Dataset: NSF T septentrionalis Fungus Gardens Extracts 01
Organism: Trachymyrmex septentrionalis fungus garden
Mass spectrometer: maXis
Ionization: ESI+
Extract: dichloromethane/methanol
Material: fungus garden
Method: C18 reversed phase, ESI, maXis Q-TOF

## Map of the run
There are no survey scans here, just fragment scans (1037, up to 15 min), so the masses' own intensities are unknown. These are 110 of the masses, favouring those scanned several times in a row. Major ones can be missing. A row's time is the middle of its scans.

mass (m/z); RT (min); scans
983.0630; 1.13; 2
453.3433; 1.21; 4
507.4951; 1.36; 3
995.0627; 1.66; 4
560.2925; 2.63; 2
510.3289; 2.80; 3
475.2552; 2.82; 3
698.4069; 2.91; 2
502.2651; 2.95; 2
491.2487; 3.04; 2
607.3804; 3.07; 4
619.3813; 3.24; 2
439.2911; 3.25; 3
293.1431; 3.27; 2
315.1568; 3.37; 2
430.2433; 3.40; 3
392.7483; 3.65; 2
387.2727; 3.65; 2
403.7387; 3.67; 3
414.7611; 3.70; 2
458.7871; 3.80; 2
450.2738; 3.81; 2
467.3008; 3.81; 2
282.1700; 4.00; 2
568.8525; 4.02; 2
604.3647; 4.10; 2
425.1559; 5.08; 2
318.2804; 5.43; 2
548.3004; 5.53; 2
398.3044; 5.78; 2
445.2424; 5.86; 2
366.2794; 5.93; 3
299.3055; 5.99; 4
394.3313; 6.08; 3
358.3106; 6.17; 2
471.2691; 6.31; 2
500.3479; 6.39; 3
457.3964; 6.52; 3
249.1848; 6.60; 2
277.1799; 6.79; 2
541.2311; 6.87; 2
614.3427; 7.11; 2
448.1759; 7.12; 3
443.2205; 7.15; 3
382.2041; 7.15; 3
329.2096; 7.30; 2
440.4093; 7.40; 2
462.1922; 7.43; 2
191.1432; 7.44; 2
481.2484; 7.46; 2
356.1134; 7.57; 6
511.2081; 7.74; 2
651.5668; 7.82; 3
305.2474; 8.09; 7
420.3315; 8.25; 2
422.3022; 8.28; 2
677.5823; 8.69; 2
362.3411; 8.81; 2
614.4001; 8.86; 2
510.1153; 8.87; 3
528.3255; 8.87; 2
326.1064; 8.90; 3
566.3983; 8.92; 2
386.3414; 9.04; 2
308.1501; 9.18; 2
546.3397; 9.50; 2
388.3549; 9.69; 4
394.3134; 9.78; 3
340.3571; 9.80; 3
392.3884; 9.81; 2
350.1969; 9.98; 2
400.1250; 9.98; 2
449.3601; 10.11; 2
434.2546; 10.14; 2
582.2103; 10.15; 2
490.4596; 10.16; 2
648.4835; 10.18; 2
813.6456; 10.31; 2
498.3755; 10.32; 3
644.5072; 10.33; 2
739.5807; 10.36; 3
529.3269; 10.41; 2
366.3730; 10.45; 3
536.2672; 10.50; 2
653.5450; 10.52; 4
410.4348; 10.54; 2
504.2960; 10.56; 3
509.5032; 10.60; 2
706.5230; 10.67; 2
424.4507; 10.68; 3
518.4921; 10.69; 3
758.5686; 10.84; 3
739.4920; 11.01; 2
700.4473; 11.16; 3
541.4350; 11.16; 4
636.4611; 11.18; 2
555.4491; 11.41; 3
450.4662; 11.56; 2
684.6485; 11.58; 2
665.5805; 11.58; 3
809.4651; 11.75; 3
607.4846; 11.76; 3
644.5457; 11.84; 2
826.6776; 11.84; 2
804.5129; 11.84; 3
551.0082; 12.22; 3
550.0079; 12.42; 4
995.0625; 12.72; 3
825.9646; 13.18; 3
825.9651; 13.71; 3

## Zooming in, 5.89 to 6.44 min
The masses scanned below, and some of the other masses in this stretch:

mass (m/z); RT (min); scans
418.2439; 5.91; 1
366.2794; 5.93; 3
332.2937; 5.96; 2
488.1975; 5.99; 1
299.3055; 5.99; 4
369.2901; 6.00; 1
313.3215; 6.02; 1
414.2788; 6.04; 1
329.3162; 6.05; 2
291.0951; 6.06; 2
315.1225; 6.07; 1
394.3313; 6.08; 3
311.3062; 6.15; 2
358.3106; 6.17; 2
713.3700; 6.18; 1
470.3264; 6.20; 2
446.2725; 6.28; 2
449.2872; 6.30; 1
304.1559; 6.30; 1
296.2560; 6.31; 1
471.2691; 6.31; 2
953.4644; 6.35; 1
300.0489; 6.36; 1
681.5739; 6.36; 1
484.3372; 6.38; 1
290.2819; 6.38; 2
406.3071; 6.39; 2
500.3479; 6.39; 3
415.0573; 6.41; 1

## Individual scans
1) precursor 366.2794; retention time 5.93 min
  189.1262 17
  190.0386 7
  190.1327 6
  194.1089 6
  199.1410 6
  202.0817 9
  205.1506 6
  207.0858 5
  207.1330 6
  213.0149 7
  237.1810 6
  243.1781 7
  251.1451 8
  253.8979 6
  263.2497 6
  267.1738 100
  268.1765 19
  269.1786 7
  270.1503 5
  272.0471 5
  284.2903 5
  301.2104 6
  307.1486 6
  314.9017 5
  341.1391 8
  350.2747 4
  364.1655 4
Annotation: Tentative composition C25H36NO+. Estimated probability 0.54.
Assigned peaks:
267.1738 C19H23O+
189.1262 C13H17O+

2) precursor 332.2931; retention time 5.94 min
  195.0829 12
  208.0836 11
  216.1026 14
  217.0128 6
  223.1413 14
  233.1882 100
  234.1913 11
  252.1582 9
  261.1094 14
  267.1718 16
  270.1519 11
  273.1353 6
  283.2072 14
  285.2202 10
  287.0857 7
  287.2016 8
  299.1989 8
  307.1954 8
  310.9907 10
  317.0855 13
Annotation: Tentative composition C22H38NO+. A better scan would help confirm this. Much of the strong signal is not assigned to this ion.

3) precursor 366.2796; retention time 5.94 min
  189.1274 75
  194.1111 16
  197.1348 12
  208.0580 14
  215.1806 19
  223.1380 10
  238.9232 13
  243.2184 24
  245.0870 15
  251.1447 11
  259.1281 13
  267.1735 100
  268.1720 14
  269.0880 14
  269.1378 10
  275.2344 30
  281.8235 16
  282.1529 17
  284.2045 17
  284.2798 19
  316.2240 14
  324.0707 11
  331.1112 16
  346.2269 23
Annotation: Tentative composition C25H36NO+. A better scan would help confirm this. Much of the strong signal is not assigned to this ion.

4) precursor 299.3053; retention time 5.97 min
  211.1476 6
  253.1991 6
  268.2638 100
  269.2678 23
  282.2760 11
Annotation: Likely formula C18H38N2O ([M+H]+, ion C18H39N2O+). A better scan would help confirm this. Estimated probability 0.74.
Assigned peaks:
268.2638 C17H34NO+

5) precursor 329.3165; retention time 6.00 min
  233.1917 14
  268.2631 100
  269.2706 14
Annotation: The ion is C19H41N2O2+. Estimated probability 0.98.
Chance of each structure for C19H40N2O2 [M+H]+:
31% N,N-dimethyl-3-(tetradecanoylamino)propan-1-amine oxide, CCCCCCCCCCCCCC(=O)NCCC[N+](C)(C)[O-]
69% not listed
Assigned peaks:
268.2631 C17H34NO+

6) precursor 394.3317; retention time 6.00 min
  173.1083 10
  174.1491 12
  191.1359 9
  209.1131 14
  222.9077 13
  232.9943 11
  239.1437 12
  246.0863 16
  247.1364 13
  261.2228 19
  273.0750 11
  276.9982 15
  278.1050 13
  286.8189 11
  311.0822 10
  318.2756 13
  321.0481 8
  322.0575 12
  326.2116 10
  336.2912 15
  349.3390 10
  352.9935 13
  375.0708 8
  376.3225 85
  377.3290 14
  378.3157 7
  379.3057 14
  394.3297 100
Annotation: The ion is C24H44NO3+.

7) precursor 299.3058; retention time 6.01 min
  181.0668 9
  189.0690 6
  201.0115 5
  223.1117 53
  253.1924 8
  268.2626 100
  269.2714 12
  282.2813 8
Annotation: Tentative composition C18H39N2O+. Estimated probability 0.79.
Assigned peaks:
268.2626 C17H34NO+

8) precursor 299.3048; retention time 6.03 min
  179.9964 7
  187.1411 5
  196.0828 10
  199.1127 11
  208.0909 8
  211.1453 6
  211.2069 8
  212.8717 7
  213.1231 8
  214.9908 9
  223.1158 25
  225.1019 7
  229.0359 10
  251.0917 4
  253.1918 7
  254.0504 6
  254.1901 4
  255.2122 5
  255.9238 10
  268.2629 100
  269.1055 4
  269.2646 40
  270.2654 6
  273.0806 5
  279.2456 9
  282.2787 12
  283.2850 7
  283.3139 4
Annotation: Likely formula C18H38N2O ([M+H]+, ion C18H39N2O+). Estimated probability 0.82.
Assigned peaks:
282.2787 C18H36NO+
268.2629 C17H34NO+

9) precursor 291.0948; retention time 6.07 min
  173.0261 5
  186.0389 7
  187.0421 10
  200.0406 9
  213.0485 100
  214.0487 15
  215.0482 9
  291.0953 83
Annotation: Losses from the precursor: C6H6 to 213.0485. Formula candidates: C18H15N2S+ 0.21. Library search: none.

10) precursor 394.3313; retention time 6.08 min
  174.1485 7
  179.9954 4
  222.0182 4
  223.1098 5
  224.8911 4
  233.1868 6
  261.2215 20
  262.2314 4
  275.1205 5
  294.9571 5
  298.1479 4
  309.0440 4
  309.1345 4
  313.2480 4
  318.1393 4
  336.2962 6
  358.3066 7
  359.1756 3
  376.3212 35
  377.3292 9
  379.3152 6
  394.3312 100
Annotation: The ion is C24H44NO3+.

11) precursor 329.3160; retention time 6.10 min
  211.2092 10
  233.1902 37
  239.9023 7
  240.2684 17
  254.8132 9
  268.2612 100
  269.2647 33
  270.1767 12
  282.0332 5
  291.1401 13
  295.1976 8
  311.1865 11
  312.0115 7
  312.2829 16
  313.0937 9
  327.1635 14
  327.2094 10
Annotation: The ion is C19H41N2O2+. A better scan would help confirm this. Much of the strong signal is not assigned to this ion.

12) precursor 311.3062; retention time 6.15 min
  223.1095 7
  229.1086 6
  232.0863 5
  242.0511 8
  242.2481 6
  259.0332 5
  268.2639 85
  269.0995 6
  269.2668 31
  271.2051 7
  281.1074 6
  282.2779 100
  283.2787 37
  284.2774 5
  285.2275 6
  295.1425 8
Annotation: Tentative composition C19H39N2O+. Another ion of the same compound would help confirm this. Estimated probability 0.87.
Assigned peaks:
282.2779 C18H36NO+
268.2639 C17H34NO+
242.2481 C15H32NO+

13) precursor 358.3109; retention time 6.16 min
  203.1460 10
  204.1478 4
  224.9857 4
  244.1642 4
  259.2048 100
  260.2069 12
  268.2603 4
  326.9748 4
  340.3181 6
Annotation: Formula candidates: C24H40NO+ 0.24. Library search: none.

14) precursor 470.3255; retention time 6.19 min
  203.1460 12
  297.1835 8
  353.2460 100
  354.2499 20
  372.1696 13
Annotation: Tentative composition C29H44NO4+. Estimated probability 0.59.
Assigned peaks:
353.2460 C24H33O2+
297.1835 C20H25O2+

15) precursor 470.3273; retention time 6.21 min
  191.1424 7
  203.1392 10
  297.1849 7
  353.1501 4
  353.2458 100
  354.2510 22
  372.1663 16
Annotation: Formula candidates: C29H44NO4+ 0.25. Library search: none.

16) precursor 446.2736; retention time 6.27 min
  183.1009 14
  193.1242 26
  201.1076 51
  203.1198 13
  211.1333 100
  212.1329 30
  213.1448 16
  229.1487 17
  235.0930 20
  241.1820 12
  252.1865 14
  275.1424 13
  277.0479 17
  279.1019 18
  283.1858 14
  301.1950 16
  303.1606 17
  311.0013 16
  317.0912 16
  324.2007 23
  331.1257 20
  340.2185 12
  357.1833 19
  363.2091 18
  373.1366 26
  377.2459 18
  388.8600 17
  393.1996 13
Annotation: Tentative composition C22H40NO8+. Much of the strong signal is not assigned to this ion.

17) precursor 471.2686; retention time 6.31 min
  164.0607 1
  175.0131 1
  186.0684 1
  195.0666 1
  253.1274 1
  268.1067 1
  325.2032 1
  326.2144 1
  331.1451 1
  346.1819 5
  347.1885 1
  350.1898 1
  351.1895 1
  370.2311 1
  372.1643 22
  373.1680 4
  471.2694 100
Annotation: Tentative composition C26H40NaO6+. A better scan would help confirm this.

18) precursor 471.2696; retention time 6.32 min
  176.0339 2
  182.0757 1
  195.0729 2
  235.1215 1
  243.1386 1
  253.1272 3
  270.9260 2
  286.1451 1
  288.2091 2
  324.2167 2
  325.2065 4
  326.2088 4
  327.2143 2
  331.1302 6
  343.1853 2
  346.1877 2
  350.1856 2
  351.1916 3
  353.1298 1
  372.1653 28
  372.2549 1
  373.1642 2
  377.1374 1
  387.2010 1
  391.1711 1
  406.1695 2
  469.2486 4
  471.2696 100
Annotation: Tentative composition C26H40NaO6+. A better scan would help confirm this.

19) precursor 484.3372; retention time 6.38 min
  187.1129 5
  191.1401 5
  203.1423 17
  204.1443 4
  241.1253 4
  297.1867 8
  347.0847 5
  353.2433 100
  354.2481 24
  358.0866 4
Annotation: Tentative composition C25H46N3O6+. Estimated probability 0.59.
Assigned peaks:
353.2433 C19H33N2O4+
203.1423 C14H19O+

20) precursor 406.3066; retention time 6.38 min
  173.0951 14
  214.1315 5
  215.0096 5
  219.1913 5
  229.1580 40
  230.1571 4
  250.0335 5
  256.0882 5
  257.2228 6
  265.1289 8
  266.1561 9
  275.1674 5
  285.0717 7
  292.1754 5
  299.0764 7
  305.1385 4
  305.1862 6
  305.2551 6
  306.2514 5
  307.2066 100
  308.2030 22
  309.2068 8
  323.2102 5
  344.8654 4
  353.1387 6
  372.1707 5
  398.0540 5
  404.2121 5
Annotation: Formula candidates: C21H45NO4P+ 0.17. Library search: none.

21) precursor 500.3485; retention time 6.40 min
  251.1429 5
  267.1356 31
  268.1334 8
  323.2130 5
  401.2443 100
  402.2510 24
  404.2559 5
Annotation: Formula candidates: C29H46N3O4+ 0.12. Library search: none.

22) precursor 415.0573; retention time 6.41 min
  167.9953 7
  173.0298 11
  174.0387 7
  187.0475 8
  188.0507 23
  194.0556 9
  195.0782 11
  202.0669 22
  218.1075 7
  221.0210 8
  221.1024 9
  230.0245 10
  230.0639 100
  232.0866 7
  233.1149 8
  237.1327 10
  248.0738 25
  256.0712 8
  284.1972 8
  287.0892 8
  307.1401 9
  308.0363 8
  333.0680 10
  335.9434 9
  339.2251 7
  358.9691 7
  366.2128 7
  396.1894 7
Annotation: Tentative composition C20H16FN2O3S2+.

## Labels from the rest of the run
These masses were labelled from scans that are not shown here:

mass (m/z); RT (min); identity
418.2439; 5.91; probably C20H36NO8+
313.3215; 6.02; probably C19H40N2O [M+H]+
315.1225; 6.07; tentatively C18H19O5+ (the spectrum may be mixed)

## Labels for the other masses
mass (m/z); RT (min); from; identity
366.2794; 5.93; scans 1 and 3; tentatively C25H36NO+
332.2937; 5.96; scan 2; tentatively C22H38NO+ (the spectrum may be mixed)
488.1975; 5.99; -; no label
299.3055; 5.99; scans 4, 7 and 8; probably C18H38N2O [M+H]+
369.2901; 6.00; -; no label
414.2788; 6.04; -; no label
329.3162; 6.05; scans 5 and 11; C19H41N2O2+
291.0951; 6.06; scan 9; no label
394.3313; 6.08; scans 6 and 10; probably C24H44NO3+
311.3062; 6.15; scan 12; tentatively C19H39N2O+
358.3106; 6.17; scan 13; no label
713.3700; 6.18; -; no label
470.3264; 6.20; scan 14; tentatively C29H44NO4+
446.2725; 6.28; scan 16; tentatively C22H40NO8+ (the spectrum may be mixed)
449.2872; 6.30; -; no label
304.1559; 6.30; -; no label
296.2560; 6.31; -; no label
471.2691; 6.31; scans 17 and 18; tentatively C26H40NaO6+
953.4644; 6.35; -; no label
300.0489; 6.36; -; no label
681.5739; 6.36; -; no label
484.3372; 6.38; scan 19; tentatively C25H46N3O6+
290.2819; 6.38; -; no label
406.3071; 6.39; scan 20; no label
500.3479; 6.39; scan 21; no label
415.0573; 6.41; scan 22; tentatively C20H16FN2O3S2+